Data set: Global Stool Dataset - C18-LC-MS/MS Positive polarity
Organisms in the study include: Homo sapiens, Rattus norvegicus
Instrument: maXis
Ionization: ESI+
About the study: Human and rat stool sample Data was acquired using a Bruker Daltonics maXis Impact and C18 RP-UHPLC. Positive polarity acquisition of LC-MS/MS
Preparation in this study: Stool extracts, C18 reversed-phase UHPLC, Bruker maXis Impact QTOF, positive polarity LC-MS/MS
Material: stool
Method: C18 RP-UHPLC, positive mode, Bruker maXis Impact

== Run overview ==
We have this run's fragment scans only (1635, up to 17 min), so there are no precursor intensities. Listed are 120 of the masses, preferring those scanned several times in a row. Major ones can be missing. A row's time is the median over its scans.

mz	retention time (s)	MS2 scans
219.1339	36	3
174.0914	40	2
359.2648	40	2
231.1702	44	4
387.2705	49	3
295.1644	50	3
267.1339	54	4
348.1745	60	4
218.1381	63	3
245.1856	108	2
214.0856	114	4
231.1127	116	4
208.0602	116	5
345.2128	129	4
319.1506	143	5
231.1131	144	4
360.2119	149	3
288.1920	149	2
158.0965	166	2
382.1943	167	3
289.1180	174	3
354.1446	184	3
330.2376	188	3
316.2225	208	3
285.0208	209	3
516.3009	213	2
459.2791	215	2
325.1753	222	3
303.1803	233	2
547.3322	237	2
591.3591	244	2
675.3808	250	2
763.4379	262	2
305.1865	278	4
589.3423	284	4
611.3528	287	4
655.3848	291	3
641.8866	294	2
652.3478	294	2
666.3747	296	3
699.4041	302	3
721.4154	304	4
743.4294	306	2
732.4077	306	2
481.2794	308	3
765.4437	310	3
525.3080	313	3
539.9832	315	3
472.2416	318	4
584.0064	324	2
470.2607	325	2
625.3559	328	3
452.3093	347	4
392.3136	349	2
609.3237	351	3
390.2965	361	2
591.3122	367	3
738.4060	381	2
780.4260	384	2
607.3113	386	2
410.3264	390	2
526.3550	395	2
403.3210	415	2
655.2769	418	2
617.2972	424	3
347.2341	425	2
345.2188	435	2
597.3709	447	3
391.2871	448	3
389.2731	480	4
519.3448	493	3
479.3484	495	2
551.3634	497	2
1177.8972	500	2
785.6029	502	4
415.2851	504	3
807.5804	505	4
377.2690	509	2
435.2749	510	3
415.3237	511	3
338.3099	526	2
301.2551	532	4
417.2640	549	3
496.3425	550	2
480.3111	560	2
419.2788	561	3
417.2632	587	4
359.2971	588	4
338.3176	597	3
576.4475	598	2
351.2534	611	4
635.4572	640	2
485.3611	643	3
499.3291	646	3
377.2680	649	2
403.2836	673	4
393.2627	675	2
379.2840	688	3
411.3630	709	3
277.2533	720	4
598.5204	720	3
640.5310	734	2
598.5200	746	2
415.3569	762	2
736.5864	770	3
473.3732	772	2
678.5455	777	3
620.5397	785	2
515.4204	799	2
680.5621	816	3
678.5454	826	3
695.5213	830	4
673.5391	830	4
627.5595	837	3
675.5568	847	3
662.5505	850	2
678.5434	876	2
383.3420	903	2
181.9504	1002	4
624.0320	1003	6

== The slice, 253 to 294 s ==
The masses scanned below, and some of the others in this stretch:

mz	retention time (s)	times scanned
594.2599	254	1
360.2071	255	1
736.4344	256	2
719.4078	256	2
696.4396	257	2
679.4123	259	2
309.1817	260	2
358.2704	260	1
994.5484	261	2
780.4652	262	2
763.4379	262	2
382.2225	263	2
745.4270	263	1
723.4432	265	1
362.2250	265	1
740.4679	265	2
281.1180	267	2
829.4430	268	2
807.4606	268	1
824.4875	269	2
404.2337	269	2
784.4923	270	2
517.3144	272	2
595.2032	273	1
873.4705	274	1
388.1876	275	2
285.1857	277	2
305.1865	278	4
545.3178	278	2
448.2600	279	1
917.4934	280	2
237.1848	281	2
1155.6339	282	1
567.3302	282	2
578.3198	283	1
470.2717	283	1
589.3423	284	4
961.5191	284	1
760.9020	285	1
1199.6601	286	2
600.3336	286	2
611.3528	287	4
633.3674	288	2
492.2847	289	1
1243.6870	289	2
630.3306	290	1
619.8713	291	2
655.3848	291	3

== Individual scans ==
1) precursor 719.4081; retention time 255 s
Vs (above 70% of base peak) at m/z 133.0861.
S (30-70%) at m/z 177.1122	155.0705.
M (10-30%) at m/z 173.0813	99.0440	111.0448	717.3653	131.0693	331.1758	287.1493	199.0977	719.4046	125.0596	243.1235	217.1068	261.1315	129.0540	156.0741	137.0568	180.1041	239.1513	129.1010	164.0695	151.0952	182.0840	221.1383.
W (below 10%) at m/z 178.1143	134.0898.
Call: Unassigned.

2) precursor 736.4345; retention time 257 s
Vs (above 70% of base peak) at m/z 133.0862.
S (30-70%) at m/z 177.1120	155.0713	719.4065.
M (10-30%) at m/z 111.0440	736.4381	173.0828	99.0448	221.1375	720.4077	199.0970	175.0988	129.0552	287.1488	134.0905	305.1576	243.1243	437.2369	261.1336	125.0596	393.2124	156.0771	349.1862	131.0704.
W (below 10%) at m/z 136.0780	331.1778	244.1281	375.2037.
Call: Tentative composition C32H66NO17+.
Annotated peaks: 736.4381 precursor | 719.4065 C32H63O17+ | 393.2124 C18H33O9+ | 375.2037 C18H31O8+ | 349.1862 C16H29O8+ | 331.1778 C16H27O7+ | 287.1488 C14H23O6+ | 261.1336 C12H21O6+ | 243.1243 C12H19O5+ | 221.1375 C10H21O5+ | 199.0970 C10H15O4+ | 177.1120 C8H17O4+ | 175.0988 C8H15O4+ | 173.0828 C8H13O4+ | 155.0713 C8H11O3+ | 133.0862 C6H13O3+ | 131.0704 C6H11O3+ | 129.0552 C6H9O3+ | 125.0596 C7H9O2+ | 111.0440 C6H7O2+ | 99.0448 C5H7O2+

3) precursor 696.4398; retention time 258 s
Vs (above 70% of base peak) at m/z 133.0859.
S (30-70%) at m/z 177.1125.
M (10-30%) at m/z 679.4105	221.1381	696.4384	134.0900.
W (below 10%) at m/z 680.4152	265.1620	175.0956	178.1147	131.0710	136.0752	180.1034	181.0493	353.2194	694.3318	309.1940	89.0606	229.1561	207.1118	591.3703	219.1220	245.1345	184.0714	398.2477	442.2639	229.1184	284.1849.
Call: Tentatively HO-PEG15-OH, OCCOCCOCCOCCOCCOCCOCCOCCOCCOCCOCCOCCOCCOCCOCCO (C30H62O16, [M+NH4]+). Class: Organooxygen compounds.
Chance of each structure for C30H62O16 [M+NH4]+: 0.69 HO-PEG15-OH, OCCOCCOCCOCCOCCOCCOCCOCCOCCOCCOCCOCCOCCOCCOCCO | 0.31 other
Annotated peaks: 696.4384 precursor | 679.4105 C30H63O16+ | 353.2194 C16H33O8+ | 265.1620 C19H21O+ | 221.1381 C10H21O5+ | 181.0493 C9H9O4+ | 180.1034 C10H14NO2+ | 177.1125 C8H17O4+ | 175.0956 C8H15O4+ | 133.0859 C6H13O3+ | 131.0710 C6H11O3+

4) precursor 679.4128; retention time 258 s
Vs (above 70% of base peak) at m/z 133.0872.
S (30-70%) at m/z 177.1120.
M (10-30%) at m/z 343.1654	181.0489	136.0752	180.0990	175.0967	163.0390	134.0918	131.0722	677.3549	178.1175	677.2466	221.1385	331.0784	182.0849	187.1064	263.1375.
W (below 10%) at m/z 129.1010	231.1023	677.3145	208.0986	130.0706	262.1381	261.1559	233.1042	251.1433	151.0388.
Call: Elutes with scan 3, and together they fit one molecule, C30H62O16, as [M+NH4]+ there and [M+H]+ here. Likely HO-PEG15-OH, OCCOCCOCCOCCOCCOCCOCCOCCOCCOCCOCCOCCOCCOCCOCCO (C30H62O16, [M+H]+). Class: Organooxygen compounds.
Chance of each structure for C30H62O16 [M+H]+: 0.83 HO-PEG15-OH, OCCOCCOCCOCCOCCOCCOCCOCCOCCOCCOCCOCCOCCOCCOCCO | 0.17 other
Annotated peaks: 251.1433 C18H19O+ | 233.1042 C10H17O6+ | 231.1023 C14H15O3+ | 221.1385 C10H21O5+ (piece *CCOCCOCCOCCOCCO) | 181.0489 C9H9O4+ | 177.1120 C8H17O4+ (piece *CCOCCOCCOCCO) | 175.0967 C8H15O4+ | 163.0390 C9H7O3+ | 151.0388 C8H7O3+ | 133.0872 C6H13O3+ (piece *CCOCCOCCO) | 131.0722 C6H11O3+

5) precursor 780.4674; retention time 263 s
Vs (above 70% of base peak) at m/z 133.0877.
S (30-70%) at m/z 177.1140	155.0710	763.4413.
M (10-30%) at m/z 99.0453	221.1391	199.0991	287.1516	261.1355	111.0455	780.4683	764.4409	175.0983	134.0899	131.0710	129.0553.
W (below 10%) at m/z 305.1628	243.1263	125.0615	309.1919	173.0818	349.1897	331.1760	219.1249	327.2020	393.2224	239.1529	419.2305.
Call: Neutral losses: NH3 to 763.4413.

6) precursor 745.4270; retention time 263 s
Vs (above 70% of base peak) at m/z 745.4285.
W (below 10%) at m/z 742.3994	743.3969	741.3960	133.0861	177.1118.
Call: Tentative composition C32H66NaO17+. This ion alone may not settle the call.

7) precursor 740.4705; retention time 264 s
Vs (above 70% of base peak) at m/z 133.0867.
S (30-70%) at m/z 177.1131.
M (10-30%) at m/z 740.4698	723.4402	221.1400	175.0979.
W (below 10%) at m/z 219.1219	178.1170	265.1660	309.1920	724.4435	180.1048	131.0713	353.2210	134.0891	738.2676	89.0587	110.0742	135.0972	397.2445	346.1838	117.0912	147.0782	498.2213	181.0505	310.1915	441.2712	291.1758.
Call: [M+NH4]+ of C32H66O17; probably HO-PEG16-OH, OCCOCCOCCOCCOCCOCCOCCOCCOCCOCCOCCOCCOCCOCCOCCOCCO or a near isomer.
Chance of each structure for C32H66O17 [M+NH4]+: 0.40 HO-PEG16-OH, OCCOCCOCCOCCOCCOCCOCCOCCOCCOCCOCCOCCOCCOCCOCCOCCO | 0.60 other
Annotated peaks: 740.4698 precursor | 723.4402 C32H67O17+ | 309.1920 C14H29O7+ | 265.1660 C12H25O6+ | 221.1400 C10H21O5+ | 219.1219 C10H19O5+ | 180.1048 C10H14NO2+ | 177.1131 C8H17O4+ | 175.0979 C8H15O4+ | 133.0867 C6H13O3+ | 131.0713 C6H11O3+

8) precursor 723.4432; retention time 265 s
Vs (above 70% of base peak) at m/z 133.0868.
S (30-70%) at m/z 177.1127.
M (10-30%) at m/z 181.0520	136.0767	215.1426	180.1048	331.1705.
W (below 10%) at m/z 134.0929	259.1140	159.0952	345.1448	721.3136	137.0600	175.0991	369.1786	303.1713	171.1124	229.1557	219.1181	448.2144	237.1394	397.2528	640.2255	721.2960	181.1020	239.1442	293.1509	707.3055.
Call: Comes out with scan 7, and the two masses fit one molecule, C32H66O17, as [M+NH4]+ there and [M+H]+ here. Likely HO-PEG16-OH, OCCOCCOCCOCCOCCOCCOCCOCCOCCOCCOCCOCCOCCOCCOCCOCCO (C32H66O17, [M+H]+).
Chance of each structure for C32H66O17 [M+H]+: 0.85 HO-PEG16-OH, OCCOCCOCCOCCOCCOCCOCCOCCOCCOCCOCCOCCOCCOCCOCCOCCO | 0.15 other
Annotated peaks: 397.2528 C29H33O+ | 369.1786 C15H29O10+ | 331.1705 C23H23O2+ | 259.1140 C19H15O+ | 239.1442 C17H19O+ | 219.1181 C17H15+ | 215.1426 C15H19O+ | 181.1020 C14H13+ | 181.0520 C9H9O4+ | 177.1127 C8H17O4+ (piece *CCOCCOCCOCCO) | 175.0991 C8H15O4+ | 137.0600 C8H9O2+ | 133.0868 C6H13O3+ (piece *CCOCCOCCO)

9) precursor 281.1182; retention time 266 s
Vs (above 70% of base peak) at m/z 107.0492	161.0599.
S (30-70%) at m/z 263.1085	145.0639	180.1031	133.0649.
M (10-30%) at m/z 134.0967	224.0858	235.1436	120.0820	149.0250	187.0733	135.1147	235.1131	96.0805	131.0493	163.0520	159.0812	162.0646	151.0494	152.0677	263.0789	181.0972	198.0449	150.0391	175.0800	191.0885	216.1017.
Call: Candidate ion formulas, none certain: C10H21N2O5S+ 0.23. Neutral losses: H2O to 263.1085, CH2O2 to 235.1131.

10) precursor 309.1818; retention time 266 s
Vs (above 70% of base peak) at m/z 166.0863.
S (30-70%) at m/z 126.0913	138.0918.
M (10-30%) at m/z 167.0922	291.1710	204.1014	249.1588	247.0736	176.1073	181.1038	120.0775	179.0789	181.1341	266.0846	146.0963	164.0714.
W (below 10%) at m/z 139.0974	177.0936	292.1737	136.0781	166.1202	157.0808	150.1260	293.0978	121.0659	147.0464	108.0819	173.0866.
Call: Tentative composition C16H25N2O4+.
Annotated peaks: 291.1710 C16H23N2O3+ | 249.1588 C14H21N2O2+ | 204.1014 C12H14NO2+ | 181.1341 C10H17N2O+ | 181.1038 C14H13+ | 177.0936 C11H13O2+ | 176.1073 C11H14NO+ | 166.0863 C9H12NO2+ | 164.0714 C9H10NO2+ | 147.0464 C9H7O2+ | 146.0963 C10H12N+ | 138.0918 C8H12NO+ | 136.0781 C8H10NO+ | 126.0913 C7H12NO+ | 121.0659 C8H9O+ | 108.0819 C7H10N+

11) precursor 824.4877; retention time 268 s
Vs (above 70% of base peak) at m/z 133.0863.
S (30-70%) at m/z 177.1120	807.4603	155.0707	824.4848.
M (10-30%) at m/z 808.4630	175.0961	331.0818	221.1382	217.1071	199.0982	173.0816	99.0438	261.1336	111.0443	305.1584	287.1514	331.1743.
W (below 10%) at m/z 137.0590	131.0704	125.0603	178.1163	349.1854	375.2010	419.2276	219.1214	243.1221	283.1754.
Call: Tentative composition C36H74NO19+.
Annotated peaks: 824.4848 precursor | 807.4603 C36H71O19+ | 349.1854 C16H29O8+ | 331.0818 C17H15O7+ | 287.1514 C14H23O6+ | 283.1754 C12H27O7+ | 261.1336 C12H21O6+ | 243.1221 C12H19O5+ | 221.1382 C10H21O5+ | 219.1214 C10H19O5+ | 217.1071 C10H17O5+ | 199.0982 C10H15O4+ | 177.1120 C8H17O4+ | 175.0961 C8H15O4+ | 173.0816 C8H13O4+ | 155.0707 C8H11O3+ | 137.0590 C8H9O2+ | 133.0863 C6H13O3+ | 131.0704 C6H11O3+ | 125.0603 C7H9O2+ | 111.0443 C6H7O2+ | 99.0438 C5H7O2+

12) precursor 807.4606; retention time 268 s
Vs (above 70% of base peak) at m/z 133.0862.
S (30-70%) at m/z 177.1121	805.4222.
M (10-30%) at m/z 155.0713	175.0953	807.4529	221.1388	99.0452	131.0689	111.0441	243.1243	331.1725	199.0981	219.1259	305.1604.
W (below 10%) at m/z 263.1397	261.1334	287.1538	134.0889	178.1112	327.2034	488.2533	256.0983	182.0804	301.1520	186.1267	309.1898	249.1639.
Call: Tentative composition C36H71O19+.
Annotated peaks: 807.4529 precursor | 331.1725 C23H23O2+ | 327.2034 C14H31O8+ | 305.1604 C14H25O7+ | 301.1520 C11H25O9+ | 261.1334 C12H21O6+ | 249.1639 C19H21+ | 243.1243 C12H19O5+ | 221.1388 C10H21O5+ | 219.1259 C10H19O5+ | 199.0981 C10H15O4+ | 177.1121 C8H17O4+ | 175.0953 C8H15O4+ | 155.0713 C8H11O3+ | 133.0862 C6H13O3+ | 111.0441 C6H7O2+ | 99.0452 C5H7O2+

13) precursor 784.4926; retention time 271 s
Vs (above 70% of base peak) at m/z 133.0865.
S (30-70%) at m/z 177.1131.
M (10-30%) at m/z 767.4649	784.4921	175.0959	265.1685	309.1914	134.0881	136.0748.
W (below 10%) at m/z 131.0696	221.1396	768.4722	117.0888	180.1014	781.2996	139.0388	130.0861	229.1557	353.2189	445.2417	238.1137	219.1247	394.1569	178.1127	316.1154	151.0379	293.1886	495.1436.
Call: [M+NH4]+ of C34H70O18; probably HO-PEG17-OH, OCCOCCOCCOCCOCCOCCOCCOCCOCCOCCOCCOCCOCCOCCOCCOCCOCCO or a near isomer. Class: Organooxygen compounds.
Chance of each structure for C34H70O18 [M+NH4]+: 0.34 HO-PEG17-OH, OCCOCCOCCOCCOCCOCCOCCOCCOCCOCCOCCOCCOCCOCCOCCOCCOCCO | 0.66 other
Annotated peaks: 784.4921 precursor | 767.4649 C34H71O18+ | 353.2189 C16H33O8+ | 309.1914 C14H29O7+ | 293.1886 C21H25O+ | 221.1396 C10H21O5+ | 219.1247 C10H19O5+ | 180.1014 C10H14NO2+ | 177.1131 C8H17O4+ | 175.0959 C8H15O4+ | 151.0379 C8H7O3+ | 139.0388 C7H7O3+ | 133.0865 C6H13O3+ | 131.0696 C6H11O3+

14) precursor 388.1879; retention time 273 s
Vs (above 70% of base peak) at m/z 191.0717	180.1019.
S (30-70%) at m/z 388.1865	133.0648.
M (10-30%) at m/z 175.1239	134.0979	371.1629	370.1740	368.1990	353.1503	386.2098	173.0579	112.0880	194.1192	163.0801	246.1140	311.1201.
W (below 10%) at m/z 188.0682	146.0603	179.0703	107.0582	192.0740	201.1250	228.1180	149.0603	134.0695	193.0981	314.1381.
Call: C20H26N3O5+; most likely C20H25N3O5 as [M+H]+. No structure assigned.
Annotated peaks: 388.1865 precursor | 371.1629 C20H23N2O5+ | 370.1740 C20H24N3O4+ | 353.1503 C20H21N2O4+ | 314.1381 C18H20NO4+ | 246.1140 C14H16NO3+ | 201.1250 C9H17N2O3+ | 194.1192 C11H16NO2+ | 193.0981 C10H13N2O2+ | 191.0717 C11H11O3+ | 188.0682 C6H10N3O4+ | 180.1019 C10H14NO2+ | 179.0703 C10H11O3+ | 175.1239 C11H15N2+ | 173.0579 C6H9N2O4+ | 149.0603 C9H9O2+ | 146.0603 C9H8NO+ | 134.0979 C9H12N+ | 133.0648 C9H9O+ | 112.0880 C5H10N3+

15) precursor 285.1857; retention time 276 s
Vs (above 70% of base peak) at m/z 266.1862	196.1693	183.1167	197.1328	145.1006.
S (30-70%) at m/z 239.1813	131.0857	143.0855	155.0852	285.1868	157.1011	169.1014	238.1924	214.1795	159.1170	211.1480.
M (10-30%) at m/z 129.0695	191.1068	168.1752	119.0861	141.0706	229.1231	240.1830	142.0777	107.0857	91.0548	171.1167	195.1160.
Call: Composition C19H25O2+; not identified further.
Annotated peaks: 285.1868 precursor | 239.1813 C18H23+ | 229.1231 C15H17O2+ | 211.1480 C16H19+ | 197.1328 C15H17+ | 195.1160 C15H15+ | 191.1068 C12H15O2+ | 183.1167 C14H15+ | 171.1167 C13H15+ | 169.1014 C13H13+ | 159.1170 C12H15+ | 157.1011 C12H13+ | 155.0852 C12H11+ | 145.1006 C11H13+ | 143.0855 C11H11+ | 141.0706 C11H9+ | 131.0857 C10H11+ | 129.0695 C10H9+ | 119.0861 C9H11+ | 107.0857 C8H11+ | 91.0548 C7H7+

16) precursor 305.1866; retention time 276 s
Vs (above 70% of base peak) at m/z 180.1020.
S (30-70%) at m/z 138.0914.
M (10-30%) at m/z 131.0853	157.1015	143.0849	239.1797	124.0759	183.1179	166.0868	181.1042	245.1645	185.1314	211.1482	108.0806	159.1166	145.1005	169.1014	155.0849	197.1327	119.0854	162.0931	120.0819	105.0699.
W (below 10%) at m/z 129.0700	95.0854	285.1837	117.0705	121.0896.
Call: Composition C17H25N2O3+; not identified further. A better scan would help confirm this.
Annotated peaks: 245.1645 C15H21N2O+ | 211.1482 C16H19+ | 197.1327 C15H17+ | 185.1314 C14H17+ | 183.1179 C14H15+ | 180.1020 C10H14NO2+ | 169.1014 C13H13+ | 166.0868 C9H12NO2+ | 162.0931 C10H12NO+ | 159.1166 C12H15+ | 157.1015 C12H13+ | 155.0849 C12H11+ | 145.1005 C11H13+ | 143.0849 C11H11+ | 138.0914 C8H12NO+ | 131.0853 C10H11+ | 129.0700 C10H9+ | 124.0759 C7H10NO+ | 120.0819 C8H10N+ | 119.0854 C9H11+ | 117.0705 C9H9+ | 108.0806 C7H10N+ | 105.0699 C8H9+ | 95.0854 C7H11+

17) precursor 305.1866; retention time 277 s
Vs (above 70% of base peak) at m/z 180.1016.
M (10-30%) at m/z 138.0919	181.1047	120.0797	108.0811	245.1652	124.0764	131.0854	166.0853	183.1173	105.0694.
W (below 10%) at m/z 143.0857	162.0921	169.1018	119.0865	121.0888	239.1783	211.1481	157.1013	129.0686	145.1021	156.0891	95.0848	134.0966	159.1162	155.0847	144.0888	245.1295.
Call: Composition C17H25N2O3+; not identified further. A better scan would help confirm this.
Annotated peaks: 245.1652 C15H21N2O+ | 245.1295 C14H17N2O2+ | 239.1783 C13H23N2O2+ | 211.1481 C16H19+ | 183.1173 C14H15+ | 180.1016 C10H14NO2+ | 169.1018 C13H13+ | 166.0853 C9H12NO2+ | 162.0921 C10H12NO+ | 159.1162 C12H15+ | 157.1013 C12H13+ | 155.0847 C12H11+ | 145.1021 C11H13+ | 143.0857 C11H11+ | 138.0919 C8H12NO+ | 134.0966 C9H12N+ | 131.0854 C10H11+ | 129.0686 C10H9+ | 124.0764 C7H10NO+ | 120.0797 C8H10N+ | 119.0865 C9H11+ | 108.0811 C7H10N+ | 105.0694 C8H9+ | 95.0848 C7H11+

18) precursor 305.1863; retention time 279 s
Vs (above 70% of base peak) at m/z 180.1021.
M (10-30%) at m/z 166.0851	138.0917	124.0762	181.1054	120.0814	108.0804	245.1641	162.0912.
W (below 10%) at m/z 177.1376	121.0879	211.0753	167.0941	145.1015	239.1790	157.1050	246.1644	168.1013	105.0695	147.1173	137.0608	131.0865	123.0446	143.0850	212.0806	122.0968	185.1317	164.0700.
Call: Composition C17H25N2O3+; not identified further.
Annotated peaks: 245.1641 C15H21N2O+ | 239.1790 C13H23N2O2+ | 180.1021 C10H14NO2+ | 177.1376 C11H17N2+ | 168.1013 C9H14NO2+ | 166.0851 C9H12NO2+ | 162.0912 C10H12NO+ | 147.1173 C11H15+ | 145.1015 C11H13+ | 138.0917 C8H12NO+ | 124.0762 C7H10NO+ | 121.0879 C5H13O3+ | 120.0814 C8H10N+ | 108.0804 C7H10N+ | 105.0695 C8H9+

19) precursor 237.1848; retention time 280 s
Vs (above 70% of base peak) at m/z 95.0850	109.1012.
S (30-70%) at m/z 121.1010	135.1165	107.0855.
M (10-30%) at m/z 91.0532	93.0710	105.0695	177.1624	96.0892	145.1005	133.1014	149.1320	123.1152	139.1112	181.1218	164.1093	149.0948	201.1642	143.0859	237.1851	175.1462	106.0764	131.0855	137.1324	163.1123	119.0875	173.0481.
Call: C15H25O2+; most likely C15H24O2 as [M+H]+. No structure assigned.
Chance of each structure for C15H24O2 [M+H]+: 0.40 farnesoic acid, CC(C)=CCCC(C)=CCCC(C)=CC(=O)O | 0.05 CC1(C)CCCC2C1CCC1(C)OC(=O)CC21 | 0.55 other
Annotated peaks: 201.1642 C15H21+ | 181.1218 C11H17O2+ | 177.1624 C13H21+ | 163.1123 C11H15O+ | 149.1320 C11H17+ | 139.1112 C9H15O+ | 137.1324 C10H17+ | 135.1165 C10H15+ | 133.1014 C10H13+ | 121.1010 C9H13+ | 119.0875 C9H11+ | 109.1012 C8H13+ | 107.0855 C8H11+ | 105.0695 C8H9+ | 95.0850 C7H11+ | 93.0710 C7H9+ | 91.0532 C7H7+

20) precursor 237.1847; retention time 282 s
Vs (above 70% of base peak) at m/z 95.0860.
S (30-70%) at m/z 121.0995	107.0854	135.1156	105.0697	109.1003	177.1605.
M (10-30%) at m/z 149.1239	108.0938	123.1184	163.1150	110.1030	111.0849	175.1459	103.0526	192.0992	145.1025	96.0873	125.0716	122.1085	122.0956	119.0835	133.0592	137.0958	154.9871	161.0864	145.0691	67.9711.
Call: Tentative composition C15H25O2+. Much of the strong signal is not assigned to this ion.

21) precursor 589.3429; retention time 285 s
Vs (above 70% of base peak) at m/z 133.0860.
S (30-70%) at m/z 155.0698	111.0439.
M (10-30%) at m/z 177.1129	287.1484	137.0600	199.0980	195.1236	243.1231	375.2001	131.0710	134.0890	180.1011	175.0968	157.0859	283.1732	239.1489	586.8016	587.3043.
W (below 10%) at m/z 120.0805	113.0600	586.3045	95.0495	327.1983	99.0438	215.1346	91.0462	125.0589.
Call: Candidate ion formulas, none certain: C33H49O9+ 0.23.

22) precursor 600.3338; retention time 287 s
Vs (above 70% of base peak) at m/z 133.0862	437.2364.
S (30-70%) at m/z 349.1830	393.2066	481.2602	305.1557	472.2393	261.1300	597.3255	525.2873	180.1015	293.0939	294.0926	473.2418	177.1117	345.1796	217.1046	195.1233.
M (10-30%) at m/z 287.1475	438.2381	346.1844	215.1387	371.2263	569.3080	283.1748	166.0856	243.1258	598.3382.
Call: Candidate ion formulas, none certain: C30H51NO9P+ 0.16.

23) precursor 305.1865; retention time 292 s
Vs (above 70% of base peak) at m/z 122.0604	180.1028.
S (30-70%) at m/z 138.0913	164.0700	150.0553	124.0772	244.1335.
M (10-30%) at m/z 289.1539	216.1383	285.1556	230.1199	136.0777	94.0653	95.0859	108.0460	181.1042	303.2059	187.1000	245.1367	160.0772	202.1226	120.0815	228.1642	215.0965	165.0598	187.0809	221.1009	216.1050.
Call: Tentative composition C17H25N2O3+. A better scan would help confirm this.
Annotated peaks: 289.1539 C16H21N2O3+ | 244.1335 C15H18NO2+ | 230.1199 C14H16NO2+ | 216.1383 C14H18NO+ | 216.1050 C13H14NO2+ | 202.1226 C13H16NO+ | 180.1028 C10H14NO2+ | 164.0700 C9H10NO2+ | 160.0772 C10H10NO+ | 150.0553 C8H8NO2+ | 138.0913 C8H12NO+ | 136.0777 C8H10NO+ | 124.0772 C7H10NO+ | 122.0604 C7H8NO+ | 120.0815 C8H10N+ | 108.0460 C6H6NO+ | 95.0859 C7H11+ | 94.0653 C6H8N+

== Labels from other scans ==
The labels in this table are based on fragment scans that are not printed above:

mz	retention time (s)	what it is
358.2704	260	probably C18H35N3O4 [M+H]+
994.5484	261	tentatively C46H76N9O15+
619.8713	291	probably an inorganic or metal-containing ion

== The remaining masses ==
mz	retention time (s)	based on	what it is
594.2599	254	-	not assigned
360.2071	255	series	likely an ethoxylated polymer, one of a series 44.026 Da apart in neutral mass
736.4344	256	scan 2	tentatively C32H66NO17+, in a PEG-type series, so probably a contaminant
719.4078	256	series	likely an ethoxylated polymer, one of a series 44.026 Da apart in neutral mass
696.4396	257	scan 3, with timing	probably [M+NH4]+ of the molecule that gives 679.4123 (likely HO-PEG15-OH), usually a lab contaminant
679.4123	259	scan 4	likely HO-PEG15-OH, C30H62O16 [M+H]+, usually a lab contaminant
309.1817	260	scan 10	tentatively C16H25N2O4+
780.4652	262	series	likely an ethoxylated polymer, one of a series 44.026 Da apart in neutral mass
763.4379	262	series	likely an ethoxylated polymer, one of a series 44.026 Da apart in neutral mass
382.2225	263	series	likely an ethoxylated polymer, one of a series 44.026 Da apart in neutral mass
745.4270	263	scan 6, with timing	probably [M+Na]+ of the molecule that gives 723.4432 (likely HO-PEG16-OH), usually a lab contaminant
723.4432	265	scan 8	likely HO-PEG16-OH, C32H66O17 [M+H]+, usually a lab contaminant
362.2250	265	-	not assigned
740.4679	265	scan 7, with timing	probably [M+NH4]+ of the molecule that gives 723.4432 (likely HO-PEG16-OH), usually a lab contaminant
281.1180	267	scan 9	not assigned
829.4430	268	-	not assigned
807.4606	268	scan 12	tentatively C36H71O19+, in a PEG-type series, so probably a contaminant
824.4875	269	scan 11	tentatively C36H74NO19+, in a PEG-type series, so probably a contaminant
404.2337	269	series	likely an ethoxylated polymer, one of a series 44.026 Da apart in neutral mass
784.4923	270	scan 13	likely HO-PEG17-OH or an isomer, C34H70O18 [M+NH4]+, usually a lab contaminant
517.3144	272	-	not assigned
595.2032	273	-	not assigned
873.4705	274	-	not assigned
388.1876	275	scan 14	probably C20H25N3O5 [M+H]+
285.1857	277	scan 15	C19H25O2+
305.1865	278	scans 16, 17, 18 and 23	probably C17H25N2O3+
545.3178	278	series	likely an ethoxylated polymer, one of a series 44.026 Da apart in neutral mass
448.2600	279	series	likely an ethoxylated polymer, one of a series 44.026 Da apart in neutral mass
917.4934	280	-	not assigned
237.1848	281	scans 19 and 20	probably C15H24O2 [M+H]+
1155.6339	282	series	likely an ethoxylated polymer, one of a series 44.026 Da apart in neutral mass
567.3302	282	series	likely an ethoxylated polymer, one of a series 44.026 Da apart in neutral mass
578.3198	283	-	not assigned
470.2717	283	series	likely an ethoxylated polymer, one of a series 44.026 Da apart in neutral mass
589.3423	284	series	likely an ethoxylated polymer, one of a series 44.026 Da apart in neutral mass
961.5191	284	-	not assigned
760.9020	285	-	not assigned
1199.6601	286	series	likely an ethoxylated polymer, one of a series 44.026 Da apart in neutral mass
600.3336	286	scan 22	not assigned
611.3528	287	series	likely an ethoxylated polymer, one of a series 44.026 Da apart in neutral mass
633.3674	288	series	likely an ethoxylated polymer, one of a series 44.026 Da apart in neutral mass
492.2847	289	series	likely an ethoxylated polymer, one of a series 44.026 Da apart in neutral mass
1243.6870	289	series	likely an ethoxylated polymer, one of a series 44.026 Da apart in neutral mass
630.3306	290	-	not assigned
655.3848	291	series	likely an ethoxylated polymer, one of a series 44.026 Da apart in neutral mass

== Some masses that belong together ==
- At 259 s, 2 masses probably come from one molecule, likely HO-PEG15-OH (C30H62O16), usually a lab contaminant: 679.4123 [M+H]+ and 696.4396 [M+NH4]+.
- At 265 s, 3 masses probably come from one molecule, likely HO-PEG16-OH (C32H66O17), usually a lab contaminant: 723.4432 [M+H]+, 745.4270 [M+Na]+ and 740.4679 [M+NH4]+.